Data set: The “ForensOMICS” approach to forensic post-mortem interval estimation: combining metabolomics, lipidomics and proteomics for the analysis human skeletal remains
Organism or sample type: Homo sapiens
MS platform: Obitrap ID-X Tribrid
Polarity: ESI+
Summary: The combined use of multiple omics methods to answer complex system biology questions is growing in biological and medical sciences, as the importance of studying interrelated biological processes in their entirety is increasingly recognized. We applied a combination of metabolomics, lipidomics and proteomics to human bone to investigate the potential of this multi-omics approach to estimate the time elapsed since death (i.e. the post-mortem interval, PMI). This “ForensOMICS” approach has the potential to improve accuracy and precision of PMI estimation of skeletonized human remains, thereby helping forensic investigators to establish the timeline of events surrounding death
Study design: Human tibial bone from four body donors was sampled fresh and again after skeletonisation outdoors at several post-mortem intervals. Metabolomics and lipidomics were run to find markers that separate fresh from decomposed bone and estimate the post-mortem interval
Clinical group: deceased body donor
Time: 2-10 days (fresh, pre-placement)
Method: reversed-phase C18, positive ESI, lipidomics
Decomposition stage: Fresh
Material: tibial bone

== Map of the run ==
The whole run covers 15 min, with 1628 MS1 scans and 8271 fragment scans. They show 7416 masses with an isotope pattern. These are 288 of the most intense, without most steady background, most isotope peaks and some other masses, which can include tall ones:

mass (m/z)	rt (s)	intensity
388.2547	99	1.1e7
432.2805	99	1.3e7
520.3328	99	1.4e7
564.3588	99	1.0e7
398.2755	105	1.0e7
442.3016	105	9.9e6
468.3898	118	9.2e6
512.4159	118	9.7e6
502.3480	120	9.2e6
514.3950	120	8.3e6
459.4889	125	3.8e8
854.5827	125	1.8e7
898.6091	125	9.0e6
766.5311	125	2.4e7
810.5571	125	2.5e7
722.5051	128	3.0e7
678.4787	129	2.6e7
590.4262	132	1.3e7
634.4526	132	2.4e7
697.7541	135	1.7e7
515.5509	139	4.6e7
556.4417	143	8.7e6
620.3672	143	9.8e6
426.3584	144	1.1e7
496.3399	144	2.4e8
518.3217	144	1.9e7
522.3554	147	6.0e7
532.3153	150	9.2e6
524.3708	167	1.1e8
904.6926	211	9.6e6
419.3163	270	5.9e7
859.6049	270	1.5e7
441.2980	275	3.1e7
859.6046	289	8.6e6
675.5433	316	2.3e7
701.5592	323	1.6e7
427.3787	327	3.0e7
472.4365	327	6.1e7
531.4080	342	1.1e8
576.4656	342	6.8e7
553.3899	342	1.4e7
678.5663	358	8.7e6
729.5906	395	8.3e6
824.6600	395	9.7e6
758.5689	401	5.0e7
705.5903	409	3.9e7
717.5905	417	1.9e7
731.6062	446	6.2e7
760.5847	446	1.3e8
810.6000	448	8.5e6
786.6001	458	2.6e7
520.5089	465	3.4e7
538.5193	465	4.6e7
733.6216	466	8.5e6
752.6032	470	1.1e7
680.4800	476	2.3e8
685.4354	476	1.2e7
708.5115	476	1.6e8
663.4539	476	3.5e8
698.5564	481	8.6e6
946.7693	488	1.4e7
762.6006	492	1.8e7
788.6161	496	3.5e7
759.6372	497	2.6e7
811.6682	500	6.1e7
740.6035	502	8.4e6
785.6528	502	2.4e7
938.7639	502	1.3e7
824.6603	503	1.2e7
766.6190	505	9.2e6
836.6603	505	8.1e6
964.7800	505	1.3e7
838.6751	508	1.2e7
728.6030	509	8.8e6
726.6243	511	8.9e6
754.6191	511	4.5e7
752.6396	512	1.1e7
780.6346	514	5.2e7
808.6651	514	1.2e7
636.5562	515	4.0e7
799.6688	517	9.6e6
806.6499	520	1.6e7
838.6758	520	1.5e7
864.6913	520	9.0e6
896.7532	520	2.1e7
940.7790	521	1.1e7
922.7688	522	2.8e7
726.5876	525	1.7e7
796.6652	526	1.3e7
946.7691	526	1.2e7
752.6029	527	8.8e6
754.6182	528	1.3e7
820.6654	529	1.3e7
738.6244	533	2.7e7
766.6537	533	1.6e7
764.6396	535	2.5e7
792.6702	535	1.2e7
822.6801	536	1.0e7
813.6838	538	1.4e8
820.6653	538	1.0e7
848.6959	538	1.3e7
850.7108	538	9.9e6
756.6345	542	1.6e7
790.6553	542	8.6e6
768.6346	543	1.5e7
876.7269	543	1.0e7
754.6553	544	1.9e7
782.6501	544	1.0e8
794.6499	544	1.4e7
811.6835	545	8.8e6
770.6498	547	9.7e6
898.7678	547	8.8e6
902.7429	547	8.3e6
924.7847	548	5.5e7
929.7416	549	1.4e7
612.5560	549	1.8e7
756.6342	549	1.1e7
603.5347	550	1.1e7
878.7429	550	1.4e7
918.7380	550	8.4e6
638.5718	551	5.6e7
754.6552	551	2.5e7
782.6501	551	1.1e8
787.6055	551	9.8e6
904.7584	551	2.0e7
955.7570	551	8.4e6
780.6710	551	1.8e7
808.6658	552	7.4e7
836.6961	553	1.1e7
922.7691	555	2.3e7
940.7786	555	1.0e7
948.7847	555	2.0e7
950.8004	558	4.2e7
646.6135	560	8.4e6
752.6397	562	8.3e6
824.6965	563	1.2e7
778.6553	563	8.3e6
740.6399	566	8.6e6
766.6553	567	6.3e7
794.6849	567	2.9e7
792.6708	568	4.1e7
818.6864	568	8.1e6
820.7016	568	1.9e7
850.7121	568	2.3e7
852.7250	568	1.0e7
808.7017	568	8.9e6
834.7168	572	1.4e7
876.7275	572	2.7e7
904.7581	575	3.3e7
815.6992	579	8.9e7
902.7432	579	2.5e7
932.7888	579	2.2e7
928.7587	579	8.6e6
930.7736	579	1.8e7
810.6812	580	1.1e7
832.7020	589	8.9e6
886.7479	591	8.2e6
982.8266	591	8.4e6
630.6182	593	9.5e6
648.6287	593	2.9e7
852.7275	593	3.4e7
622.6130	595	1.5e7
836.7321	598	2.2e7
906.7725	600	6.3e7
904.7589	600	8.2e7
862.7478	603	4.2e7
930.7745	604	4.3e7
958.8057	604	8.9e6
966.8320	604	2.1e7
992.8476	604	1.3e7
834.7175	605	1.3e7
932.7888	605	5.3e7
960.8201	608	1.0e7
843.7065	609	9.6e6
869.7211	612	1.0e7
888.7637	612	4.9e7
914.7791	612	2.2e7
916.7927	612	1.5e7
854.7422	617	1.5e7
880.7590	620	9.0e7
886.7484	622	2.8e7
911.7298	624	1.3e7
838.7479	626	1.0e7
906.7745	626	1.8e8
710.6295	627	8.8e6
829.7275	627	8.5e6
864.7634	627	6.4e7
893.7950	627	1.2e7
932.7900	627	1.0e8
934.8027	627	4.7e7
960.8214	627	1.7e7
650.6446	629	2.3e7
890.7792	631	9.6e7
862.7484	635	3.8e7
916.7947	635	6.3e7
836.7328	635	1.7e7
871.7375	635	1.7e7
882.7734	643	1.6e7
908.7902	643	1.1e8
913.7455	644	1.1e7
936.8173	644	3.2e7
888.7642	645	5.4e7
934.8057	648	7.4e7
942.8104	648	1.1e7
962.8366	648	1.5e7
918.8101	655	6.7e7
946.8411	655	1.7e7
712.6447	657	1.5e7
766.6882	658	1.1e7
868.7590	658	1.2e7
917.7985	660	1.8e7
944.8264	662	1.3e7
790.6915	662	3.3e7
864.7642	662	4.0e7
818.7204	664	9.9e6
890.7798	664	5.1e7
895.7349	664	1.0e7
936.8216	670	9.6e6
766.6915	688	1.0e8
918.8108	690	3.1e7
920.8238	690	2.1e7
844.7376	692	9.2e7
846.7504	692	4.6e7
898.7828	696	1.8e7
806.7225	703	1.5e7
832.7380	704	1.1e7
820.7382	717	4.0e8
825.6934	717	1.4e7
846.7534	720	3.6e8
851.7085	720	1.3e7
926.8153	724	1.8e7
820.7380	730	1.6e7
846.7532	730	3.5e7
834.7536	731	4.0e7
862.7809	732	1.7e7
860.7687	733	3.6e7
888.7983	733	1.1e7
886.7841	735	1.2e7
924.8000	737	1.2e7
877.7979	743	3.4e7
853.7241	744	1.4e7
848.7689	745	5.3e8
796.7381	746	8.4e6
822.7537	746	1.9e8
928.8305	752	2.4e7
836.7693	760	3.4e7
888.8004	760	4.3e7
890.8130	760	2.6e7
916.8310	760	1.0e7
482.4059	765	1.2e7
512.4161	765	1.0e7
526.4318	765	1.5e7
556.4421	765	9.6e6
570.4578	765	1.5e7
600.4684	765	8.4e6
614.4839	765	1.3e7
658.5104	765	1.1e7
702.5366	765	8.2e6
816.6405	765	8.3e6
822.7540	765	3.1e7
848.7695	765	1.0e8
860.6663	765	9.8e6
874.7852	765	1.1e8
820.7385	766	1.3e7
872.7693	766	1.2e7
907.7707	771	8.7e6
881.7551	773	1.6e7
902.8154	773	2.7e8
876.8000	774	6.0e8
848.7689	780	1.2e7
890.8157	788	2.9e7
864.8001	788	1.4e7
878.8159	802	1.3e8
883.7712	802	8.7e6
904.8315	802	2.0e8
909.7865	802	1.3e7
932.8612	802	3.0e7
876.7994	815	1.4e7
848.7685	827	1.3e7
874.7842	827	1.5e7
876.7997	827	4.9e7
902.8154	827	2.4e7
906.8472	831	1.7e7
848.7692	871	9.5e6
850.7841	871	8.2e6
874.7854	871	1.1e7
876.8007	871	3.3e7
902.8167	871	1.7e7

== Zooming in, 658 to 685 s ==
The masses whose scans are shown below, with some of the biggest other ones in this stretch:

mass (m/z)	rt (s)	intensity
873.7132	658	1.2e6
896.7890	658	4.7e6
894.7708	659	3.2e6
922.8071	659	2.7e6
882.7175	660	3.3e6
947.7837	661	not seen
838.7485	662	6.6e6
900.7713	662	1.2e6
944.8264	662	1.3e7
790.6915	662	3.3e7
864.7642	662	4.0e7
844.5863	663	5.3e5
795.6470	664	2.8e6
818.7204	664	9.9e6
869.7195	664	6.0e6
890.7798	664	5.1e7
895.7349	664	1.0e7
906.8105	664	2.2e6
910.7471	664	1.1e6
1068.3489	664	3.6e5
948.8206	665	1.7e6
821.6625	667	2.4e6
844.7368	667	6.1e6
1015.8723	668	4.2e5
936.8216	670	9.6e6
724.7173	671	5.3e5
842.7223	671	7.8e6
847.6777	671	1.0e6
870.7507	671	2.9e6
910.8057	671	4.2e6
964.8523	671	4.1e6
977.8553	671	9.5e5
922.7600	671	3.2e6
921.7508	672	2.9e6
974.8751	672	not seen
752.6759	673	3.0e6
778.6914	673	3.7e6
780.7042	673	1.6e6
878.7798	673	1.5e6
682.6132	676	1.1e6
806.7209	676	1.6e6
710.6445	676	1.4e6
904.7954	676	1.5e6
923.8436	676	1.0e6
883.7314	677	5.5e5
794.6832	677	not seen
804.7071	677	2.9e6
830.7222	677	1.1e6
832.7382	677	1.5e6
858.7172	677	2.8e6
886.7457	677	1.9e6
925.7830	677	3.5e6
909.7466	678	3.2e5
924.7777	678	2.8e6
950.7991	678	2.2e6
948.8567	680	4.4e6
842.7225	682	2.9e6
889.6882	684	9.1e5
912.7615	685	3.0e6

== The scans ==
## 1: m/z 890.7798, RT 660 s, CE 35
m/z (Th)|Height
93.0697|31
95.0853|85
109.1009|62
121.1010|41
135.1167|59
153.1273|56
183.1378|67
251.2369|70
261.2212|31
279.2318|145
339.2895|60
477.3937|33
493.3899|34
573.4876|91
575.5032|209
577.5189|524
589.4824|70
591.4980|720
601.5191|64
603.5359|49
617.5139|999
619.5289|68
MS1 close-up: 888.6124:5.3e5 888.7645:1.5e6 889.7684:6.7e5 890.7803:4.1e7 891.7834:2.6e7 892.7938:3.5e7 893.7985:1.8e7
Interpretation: C55H100O7, [M+NH4]+: TG 52:3;O or an isomer (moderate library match).
Fragment ions: m/z 619.5289 C39H71O5+; m/z 617.5139 C39H69O5+; m/z 603.5359 C39H71O4+; m/z 601.5191 C39H69O4+; m/z 591.4980 C37H67O5+; m/z 577.5189 C37H69O4+; m/z 575.5032 C37H67O4+; m/z 573.4876 C37H65O4+; m/z 477.3937 C30H53O4+; m/z 339.2895 C21H39O3+; m/z 279.2318 C18H31O2+; m/z 261.2212 C18H29O+; m/z 251.2369 C17H31O+; m/z 153.1273 C10H17O+; m/z 135.1167 C10H15+; m/z 121.1010 C9H13+; m/z 109.1009 C8H13+; m/z 95.0853 C7H11+

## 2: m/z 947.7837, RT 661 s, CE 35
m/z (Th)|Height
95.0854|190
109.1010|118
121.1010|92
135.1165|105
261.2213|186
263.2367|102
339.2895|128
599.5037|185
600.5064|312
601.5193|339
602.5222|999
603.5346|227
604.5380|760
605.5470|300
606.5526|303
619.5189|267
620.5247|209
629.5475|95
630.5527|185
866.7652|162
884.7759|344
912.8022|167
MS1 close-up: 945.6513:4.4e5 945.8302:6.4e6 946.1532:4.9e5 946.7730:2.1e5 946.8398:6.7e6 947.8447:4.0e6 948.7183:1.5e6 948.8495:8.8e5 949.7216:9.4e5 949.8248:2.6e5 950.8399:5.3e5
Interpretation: Low-mass fragments fit 135.1165 C10H15+, 121.1010 C9H13+, 109.1010 C8H13+, 95.0854 C7H11+.

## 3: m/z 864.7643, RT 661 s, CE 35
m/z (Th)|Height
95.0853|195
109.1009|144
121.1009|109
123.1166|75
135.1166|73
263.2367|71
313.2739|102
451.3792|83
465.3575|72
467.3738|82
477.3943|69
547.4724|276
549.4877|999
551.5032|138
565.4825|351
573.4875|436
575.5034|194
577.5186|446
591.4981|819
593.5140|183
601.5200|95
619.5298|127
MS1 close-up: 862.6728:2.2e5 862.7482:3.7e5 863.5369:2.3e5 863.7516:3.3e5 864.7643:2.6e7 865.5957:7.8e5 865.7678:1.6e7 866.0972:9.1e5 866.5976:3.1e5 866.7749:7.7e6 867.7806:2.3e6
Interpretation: Ion formula probably C53H102NO7+.
Fragment ions: m/z 619.5298 C39H71O5+; m/z 593.5140 C37H69O5+; m/z 591.4981 C37H67O5+; m/z 577.5186 C37H69O4+; m/z 575.5034 C37H67O4+; m/z 565.4825 C35H65O5+; m/z 551.5032 C35H67O4+; m/z 549.4877 C35H65O4+; m/z 547.4724 C35H63O4+; m/z 477.3943 C30H53O4+; m/z 467.3738 C28H51O5+; m/z 465.3575 C28H49O5+; m/z 313.2739 C19H37O3+; m/z 263.2367 C18H31O+; m/z 135.1166 C10H15+; m/z 123.1166 C9H15+; m/z 121.1009 C9H13+; m/z 109.1009 C8H13+; m/z 95.0853 C7H11+

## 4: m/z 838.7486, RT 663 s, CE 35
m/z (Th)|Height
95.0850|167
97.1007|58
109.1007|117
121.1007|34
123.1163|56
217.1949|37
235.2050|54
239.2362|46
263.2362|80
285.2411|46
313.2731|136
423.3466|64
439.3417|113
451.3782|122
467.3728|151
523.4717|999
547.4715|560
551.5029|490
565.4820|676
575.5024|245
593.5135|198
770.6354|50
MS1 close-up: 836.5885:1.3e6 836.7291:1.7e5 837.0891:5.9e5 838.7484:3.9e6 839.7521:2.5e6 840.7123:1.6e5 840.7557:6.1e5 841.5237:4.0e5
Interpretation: Ion formula probably C51H100NO7+.
Fragment ions: m/z 593.5135 C37H69O5+; m/z 565.4820 C35H65O5+; m/z 551.5029 C35H67O4+; m/z 523.4717 C33H63O4+; m/z 467.3728 C28H51O5+; m/z 451.3782 C28H51O4+; m/z 439.3417 C26H47O5+; m/z 423.3466 C26H47O4+; m/z 313.2731 C19H37O3+; m/z 285.2411 C17H33O3+; m/z 263.2362 C18H31O+; m/z 239.2362 C16H31O+; m/z 235.2050 C16H27O+; m/z 123.1163 C9H15+; m/z 109.1007 C8H13+; m/z 97.1007 C7H13+; m/z 95.0850 C7H11+

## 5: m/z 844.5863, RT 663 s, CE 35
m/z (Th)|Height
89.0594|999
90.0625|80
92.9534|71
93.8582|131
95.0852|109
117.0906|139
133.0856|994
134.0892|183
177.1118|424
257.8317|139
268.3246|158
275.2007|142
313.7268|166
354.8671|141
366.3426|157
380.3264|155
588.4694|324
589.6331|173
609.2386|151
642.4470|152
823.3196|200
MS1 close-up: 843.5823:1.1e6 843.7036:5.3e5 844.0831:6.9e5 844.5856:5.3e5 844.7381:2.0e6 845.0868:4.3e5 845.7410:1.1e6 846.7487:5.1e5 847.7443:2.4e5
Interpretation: Low-mass fragments fit 117.0906 C6H13O2+, 95.0852 C7H11+, 89.0594 C4H9O2+. Often a marker: 89.0594 (polyethylene glycol unit); isomers are possible. The spectrum may be mixed.

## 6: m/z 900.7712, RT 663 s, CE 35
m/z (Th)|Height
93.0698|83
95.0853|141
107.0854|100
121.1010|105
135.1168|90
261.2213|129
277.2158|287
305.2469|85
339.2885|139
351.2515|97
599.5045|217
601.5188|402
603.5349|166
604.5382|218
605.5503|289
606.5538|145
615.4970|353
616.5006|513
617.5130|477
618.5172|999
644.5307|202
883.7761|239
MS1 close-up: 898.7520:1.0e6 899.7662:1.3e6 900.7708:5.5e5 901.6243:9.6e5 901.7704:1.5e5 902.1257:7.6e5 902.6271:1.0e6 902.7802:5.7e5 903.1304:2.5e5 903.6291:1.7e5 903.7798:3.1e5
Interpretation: Low-mass fragments fit 135.1168 C10H15+, 121.1010 C9H13+, 107.0854 C8H11+, 95.0853 C7H11+, 93.0698 C7H9+.

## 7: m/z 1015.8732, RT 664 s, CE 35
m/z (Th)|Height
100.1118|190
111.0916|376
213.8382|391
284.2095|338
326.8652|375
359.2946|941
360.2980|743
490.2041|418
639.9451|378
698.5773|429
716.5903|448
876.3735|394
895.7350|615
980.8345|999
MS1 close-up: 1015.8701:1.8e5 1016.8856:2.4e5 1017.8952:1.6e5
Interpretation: Losses from the precursor: H2O + NH3 to 980.8345. Low-mass fragments fit 111.0916 C6H11N2+, 100.1118 C6H14N+.

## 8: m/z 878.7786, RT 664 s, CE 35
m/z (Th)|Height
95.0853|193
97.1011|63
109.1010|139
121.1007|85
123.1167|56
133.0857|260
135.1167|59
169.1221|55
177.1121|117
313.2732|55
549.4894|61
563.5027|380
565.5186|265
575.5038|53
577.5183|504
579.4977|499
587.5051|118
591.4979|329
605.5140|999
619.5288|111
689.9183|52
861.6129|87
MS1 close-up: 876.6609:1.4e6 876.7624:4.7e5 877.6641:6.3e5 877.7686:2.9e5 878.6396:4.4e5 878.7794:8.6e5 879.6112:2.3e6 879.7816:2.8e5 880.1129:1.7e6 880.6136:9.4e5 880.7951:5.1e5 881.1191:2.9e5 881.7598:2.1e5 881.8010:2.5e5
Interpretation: C54H104NO7+; most likely C54H100O7 as [M+NH4]+. No structure assigned.
Fragment ions: m/z 619.5288 C39H71O5+; m/z 605.5140 C38H69O5+; m/z 591.4979 C37H67O5+; m/z 579.4977 C36H67O5+; m/z 577.5183 C37H69O4+; m/z 575.5038 C37H67O4+; m/z 565.5186 C36H69O4+; m/z 563.5027 C36H67O4+; m/z 313.2732 C19H37O3+; m/z 169.1221 C10H17O2+; m/z 135.1167 C10H15+; m/z 123.1167 C9H15+; m/z 121.1007 C9H13+; m/z 109.1010 C8H13+; m/z 97.1011 C7H13+; m/z 95.0853 C7H11+

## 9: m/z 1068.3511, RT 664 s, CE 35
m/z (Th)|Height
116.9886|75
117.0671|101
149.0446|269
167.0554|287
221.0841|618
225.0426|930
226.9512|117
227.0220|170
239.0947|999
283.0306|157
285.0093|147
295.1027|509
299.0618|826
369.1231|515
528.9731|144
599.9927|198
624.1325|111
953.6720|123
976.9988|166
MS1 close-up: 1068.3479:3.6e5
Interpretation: Reads as siloxane background ion.

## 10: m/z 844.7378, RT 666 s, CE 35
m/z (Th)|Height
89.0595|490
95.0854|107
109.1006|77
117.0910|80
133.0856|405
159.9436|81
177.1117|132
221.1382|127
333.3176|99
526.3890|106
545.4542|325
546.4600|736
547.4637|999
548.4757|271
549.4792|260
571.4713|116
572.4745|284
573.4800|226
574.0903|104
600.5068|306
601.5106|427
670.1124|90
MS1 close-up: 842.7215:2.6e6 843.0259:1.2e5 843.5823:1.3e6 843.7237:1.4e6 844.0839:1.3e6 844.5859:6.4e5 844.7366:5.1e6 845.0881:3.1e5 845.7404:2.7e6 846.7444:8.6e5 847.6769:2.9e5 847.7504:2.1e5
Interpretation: Composition C53H98NO6+; not identified further.

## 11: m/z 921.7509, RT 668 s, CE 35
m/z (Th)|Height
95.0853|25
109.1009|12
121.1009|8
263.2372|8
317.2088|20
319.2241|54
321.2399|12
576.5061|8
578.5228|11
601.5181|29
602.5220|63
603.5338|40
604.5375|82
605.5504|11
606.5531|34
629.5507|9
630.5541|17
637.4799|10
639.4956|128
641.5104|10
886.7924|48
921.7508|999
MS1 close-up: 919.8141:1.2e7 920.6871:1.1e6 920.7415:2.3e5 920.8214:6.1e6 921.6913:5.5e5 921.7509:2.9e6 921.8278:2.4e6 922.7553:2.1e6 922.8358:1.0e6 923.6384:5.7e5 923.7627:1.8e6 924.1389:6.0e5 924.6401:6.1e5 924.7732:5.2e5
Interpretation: Ion formula probably C57H102NaO7+. The spectrum may be mixed.
Fragment ions: m/z 921.7508 precursor; m/z 637.4799 C39H66NaO5+; m/z 629.5507 C41H73O4+; m/z 605.5504 C39H73O4+; m/z 603.5338 C39H71O4+; m/z 601.5181 C39H69O4+; m/z 321.2399 C18H34NaO3+; m/z 319.2241 C18H32NaO3+; m/z 317.2088 C18H30NaO3+; m/z 263.2372 C18H31O+; m/z 121.1009 C9H13+; m/z 109.1009 C8H13+; m/z 95.0853 C7H11+

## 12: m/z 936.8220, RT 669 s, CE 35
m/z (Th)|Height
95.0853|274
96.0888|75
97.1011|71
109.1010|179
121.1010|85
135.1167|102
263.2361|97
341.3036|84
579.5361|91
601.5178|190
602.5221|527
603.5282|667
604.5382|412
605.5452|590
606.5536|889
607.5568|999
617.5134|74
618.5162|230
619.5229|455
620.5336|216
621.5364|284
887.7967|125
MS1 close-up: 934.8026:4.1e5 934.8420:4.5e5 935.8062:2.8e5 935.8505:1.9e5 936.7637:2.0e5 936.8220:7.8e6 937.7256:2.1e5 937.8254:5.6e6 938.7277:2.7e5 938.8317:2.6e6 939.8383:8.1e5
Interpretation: Ion formula probably C57H110NO8+.

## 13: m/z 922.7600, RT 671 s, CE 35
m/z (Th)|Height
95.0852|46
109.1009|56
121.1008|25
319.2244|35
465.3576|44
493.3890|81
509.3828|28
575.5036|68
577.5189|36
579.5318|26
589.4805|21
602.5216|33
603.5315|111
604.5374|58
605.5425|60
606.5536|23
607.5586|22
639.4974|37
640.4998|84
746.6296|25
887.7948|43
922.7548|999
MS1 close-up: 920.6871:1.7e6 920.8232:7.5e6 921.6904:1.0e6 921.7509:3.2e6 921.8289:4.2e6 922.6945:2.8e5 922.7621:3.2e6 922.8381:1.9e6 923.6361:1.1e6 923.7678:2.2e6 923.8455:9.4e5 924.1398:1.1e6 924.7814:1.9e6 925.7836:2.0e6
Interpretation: Low-mass fragments fit 121.1008 C9H13+, 109.1009 C8H13+, 95.0852 C7H11+.

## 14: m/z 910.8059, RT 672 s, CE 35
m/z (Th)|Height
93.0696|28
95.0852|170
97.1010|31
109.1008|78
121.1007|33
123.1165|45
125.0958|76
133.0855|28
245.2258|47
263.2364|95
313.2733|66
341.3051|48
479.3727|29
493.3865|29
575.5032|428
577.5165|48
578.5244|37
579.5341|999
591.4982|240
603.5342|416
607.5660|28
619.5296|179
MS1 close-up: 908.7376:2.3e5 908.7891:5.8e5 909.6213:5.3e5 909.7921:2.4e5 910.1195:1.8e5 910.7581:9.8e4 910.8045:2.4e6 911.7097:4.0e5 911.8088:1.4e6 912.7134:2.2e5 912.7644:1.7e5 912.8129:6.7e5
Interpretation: Ion formula probably C55H108NO8+.

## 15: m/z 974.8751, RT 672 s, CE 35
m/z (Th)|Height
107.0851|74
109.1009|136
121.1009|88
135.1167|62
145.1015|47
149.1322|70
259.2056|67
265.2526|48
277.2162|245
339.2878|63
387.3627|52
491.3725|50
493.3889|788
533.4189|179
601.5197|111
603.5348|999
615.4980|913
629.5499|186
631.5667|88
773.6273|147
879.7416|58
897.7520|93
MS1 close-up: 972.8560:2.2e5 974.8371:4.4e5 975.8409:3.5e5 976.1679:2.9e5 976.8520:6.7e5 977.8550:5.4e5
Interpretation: Low-mass fragments fit 149.1322 C11H17+, 135.1167 C10H15+, 121.1009 C9H13+, 109.1009 C8H13+, 107.0851 C8H11+.

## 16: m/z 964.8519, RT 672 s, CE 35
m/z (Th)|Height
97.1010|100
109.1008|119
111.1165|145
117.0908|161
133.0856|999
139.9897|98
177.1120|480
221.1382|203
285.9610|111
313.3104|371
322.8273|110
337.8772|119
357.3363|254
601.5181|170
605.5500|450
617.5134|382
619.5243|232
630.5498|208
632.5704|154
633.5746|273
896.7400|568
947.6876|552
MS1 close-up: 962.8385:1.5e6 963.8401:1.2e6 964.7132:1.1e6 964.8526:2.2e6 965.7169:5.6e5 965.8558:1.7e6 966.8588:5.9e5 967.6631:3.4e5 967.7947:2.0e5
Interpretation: Low-mass fragments fit 117.0908 C6H13O2+, 111.1165 C8H15+, 109.1008 C8H13+, 97.1010 C7H13+.

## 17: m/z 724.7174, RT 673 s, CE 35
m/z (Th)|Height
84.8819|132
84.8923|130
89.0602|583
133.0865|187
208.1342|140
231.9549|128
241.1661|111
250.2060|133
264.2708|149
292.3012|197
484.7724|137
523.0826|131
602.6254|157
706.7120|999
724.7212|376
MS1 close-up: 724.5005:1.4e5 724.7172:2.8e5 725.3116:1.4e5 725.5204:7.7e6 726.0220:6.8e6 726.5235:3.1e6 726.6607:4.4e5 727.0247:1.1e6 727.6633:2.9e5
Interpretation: Ion formula probably C46H94NO4+. A better scan would help confirm this. The spectrum may be mixed.

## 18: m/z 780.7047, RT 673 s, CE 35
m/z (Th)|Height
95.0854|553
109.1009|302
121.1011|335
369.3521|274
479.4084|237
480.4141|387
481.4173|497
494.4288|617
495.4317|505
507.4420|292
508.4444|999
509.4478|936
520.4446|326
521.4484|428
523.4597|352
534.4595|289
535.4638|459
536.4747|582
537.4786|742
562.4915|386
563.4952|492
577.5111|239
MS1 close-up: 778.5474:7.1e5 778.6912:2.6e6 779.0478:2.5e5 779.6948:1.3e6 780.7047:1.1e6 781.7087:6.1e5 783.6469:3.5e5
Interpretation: Ion formula probably C48H94NO6+.

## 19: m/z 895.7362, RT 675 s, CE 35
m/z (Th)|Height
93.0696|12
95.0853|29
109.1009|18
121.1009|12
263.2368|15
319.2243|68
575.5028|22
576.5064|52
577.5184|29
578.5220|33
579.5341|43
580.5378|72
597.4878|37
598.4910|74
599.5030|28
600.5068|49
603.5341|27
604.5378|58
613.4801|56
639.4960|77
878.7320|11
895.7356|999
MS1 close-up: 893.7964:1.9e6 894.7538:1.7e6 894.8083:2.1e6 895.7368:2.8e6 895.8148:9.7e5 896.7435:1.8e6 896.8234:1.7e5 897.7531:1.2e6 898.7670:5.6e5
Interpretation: This mass peaks at the same time as that of scan 1, and the two masses fit one molecule, C55H100O7, as [M+NH4]+ there and [M+Na]+ here. The ion is then C55H100NaO7+.
Fragment ions: m/z 895.7356 precursor; m/z 878.7320 C55H99NaO6+•; m/z 639.4960 C39H68NaO5+; m/z 603.5341 C39H71O4+; m/z 599.5030 C39H67O4+; m/z 598.4910 C37H67NaO4+•; m/z 597.4878 C39H65O4+; m/z 579.5341 C37H71O4+; m/z 577.5184 C37H69O4+; m/z 575.5028 C37H67O4+; m/z 319.2243 C18H32NaO3+; m/z 263.2368 C18H31O+; m/z 121.1009 C9H13+; m/z 109.1009 C8H13+; m/z 95.0853 C7H11+; m/z 93.0696 C7H9+

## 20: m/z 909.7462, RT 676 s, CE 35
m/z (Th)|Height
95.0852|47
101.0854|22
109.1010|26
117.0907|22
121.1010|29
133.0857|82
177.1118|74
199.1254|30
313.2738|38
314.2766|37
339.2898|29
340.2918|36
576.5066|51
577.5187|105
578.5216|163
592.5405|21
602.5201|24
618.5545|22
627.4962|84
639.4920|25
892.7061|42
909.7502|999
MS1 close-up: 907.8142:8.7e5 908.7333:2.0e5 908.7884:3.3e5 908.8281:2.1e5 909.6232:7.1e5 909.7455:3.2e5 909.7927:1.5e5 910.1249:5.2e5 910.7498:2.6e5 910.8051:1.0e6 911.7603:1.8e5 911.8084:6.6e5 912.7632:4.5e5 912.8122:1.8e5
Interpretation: Ion formula probably C56H102NaO7+. The spectrum may be mixed.
Fragment ions: m/z 909.7502 precursor; m/z 639.4920 C39H68NaO5+; m/z 577.5187 C37H69O4+; m/z 339.2898 C21H39O3+; m/z 313.2738 C19H37O3+; m/z 121.1010 C9H13+; m/z 117.0907 C6H13O2+; m/z 109.1010 C8H13+; m/z 95.0852 C7H11+

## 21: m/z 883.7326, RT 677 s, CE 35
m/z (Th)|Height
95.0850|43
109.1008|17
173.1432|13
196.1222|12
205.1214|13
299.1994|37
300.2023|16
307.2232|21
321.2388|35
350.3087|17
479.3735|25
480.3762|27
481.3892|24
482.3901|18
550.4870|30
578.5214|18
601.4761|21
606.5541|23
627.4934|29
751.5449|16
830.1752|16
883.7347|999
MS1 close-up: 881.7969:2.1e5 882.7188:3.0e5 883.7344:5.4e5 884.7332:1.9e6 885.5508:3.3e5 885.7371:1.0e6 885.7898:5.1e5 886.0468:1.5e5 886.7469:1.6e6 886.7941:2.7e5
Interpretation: Low-mass fragments fit 109.1008 C8H13+, 95.0850 C7H11+.

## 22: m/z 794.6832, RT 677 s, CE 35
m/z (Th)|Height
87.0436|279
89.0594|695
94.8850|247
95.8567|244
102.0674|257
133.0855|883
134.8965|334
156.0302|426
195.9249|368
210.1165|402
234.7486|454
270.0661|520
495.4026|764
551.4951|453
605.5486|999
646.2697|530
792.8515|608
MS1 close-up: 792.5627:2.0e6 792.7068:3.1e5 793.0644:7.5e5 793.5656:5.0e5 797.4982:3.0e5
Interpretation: Low-mass fragments fit 89.0594 C4H9O2+, 87.0436 C4H7O2+. Often a marker: 89.0594 (polyethylene glycol unit); isomers are possible.

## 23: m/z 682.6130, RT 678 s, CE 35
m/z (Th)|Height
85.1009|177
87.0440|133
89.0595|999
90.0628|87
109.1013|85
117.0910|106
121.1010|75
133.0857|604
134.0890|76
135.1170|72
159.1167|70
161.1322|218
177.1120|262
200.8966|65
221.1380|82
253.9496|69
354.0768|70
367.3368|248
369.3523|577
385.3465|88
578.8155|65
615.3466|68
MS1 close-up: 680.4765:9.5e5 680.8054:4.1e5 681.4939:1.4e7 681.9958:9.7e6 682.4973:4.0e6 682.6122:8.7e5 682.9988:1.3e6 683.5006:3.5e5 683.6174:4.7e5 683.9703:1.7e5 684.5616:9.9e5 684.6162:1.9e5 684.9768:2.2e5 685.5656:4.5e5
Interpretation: Probably CE 18:2;O, C45H76O3, as [M+NH4]+. The spectrum may be mixed.
Fragment ions: m/z 385.3465 C27H45O+; m/z 369.3523 C27H45+; m/z 161.1322 C12H17+; m/z 159.1167 C12H15+; m/z 135.1170 C10H15+; m/z 121.1010 C9H13+; m/z 117.0910 C6H13O2+; m/z 109.1013 C8H13+; m/z 87.0440 C4H7O2+; m/z 85.1009 C6H13+

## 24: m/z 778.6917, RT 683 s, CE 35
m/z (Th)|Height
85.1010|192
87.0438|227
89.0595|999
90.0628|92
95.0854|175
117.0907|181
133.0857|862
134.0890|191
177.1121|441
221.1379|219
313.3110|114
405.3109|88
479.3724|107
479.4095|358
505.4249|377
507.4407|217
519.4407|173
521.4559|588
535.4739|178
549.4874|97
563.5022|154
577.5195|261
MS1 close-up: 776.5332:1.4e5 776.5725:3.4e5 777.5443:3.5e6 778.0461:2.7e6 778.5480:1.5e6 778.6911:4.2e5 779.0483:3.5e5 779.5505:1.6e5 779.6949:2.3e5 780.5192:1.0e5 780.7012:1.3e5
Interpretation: Ion formula probably C48H92NO6+.
Fragment ions: m/z 577.5195 C37H69O4+; m/z 563.5022 C36H67O4+; m/z 549.4874 C35H65O4+; m/z 521.4559 C33H61O4+; m/z 519.4407 C33H59O4+; m/z 507.4407 C32H59O4+; m/z 505.4249 C32H57O4+; m/z 479.4095 C30H55O4+; m/z 479.3724 C29H51O5+; m/z 117.0907 C6H13O2+; m/z 95.0854 C7H11+; m/z 87.0438 C4H7O2+; m/z 85.1010 C6H13+

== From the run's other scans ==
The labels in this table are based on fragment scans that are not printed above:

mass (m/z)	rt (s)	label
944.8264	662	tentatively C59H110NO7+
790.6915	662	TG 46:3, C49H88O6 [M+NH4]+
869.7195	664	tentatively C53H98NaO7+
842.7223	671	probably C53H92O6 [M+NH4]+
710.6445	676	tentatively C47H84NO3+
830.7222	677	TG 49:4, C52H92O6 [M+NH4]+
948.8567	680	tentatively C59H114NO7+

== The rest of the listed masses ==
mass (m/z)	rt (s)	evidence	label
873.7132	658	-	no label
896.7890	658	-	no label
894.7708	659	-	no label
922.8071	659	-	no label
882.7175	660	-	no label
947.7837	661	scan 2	no label
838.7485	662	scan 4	tentatively C51H100NO7+
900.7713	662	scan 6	no label
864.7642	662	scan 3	tentatively C53H102NO7+
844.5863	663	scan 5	no label
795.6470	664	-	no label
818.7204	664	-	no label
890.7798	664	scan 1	tentatively TG 52:3;O or an isomer, C55H100O7 [M+NH4]+
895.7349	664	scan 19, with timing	probably [M+Na]+ of the molecule that gives 890.7798 (tentatively TG 52:3;O or an isomer)
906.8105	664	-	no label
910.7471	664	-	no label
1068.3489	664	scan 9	probably a siloxane background ion
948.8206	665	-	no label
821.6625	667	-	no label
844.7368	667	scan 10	probably C53H98NO6+
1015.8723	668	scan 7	no label
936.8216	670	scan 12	tentatively C57H110NO8+
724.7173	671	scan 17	tentatively C46H94NO4+ (the spectrum may be mixed)
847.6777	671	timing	probably [M+Na]+ of the molecule that gives 842.7223 (C53H92O6)
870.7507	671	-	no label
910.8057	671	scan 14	tentatively C55H108NO8+
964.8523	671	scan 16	no label
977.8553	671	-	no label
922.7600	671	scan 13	no label
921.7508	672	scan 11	tentatively C57H102NaO7+ (the spectrum may be mixed)
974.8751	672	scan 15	no label
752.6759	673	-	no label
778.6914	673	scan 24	tentatively C48H92NO6+
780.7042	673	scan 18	tentatively C48H94NO6+
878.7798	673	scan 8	probably C54H100O7 [M+NH4]+
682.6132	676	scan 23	likely CE 18:2;O, C45H76O3 [M+NH4]+ (the spectrum may be mixed)
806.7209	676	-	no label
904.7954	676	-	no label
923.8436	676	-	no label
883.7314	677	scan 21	no label
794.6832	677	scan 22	no label
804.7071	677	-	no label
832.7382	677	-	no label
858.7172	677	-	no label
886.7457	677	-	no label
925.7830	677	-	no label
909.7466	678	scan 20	tentatively C56H102NaO7+ (the spectrum may be mixed)
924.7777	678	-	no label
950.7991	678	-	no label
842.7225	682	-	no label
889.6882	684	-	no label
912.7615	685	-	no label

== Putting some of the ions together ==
- At 664 s, 2 masses probably come from one molecule, tentatively TG 52:3;O or an isomer (C55H100O7): 890.7798 [M+NH4]+ and 895.7349 [M+Na]+.
- At 671 s, 2 masses probably come from one molecule, C53H92O6: 842.7223 [M+NH4]+ and 847.6777 [M+Na]+.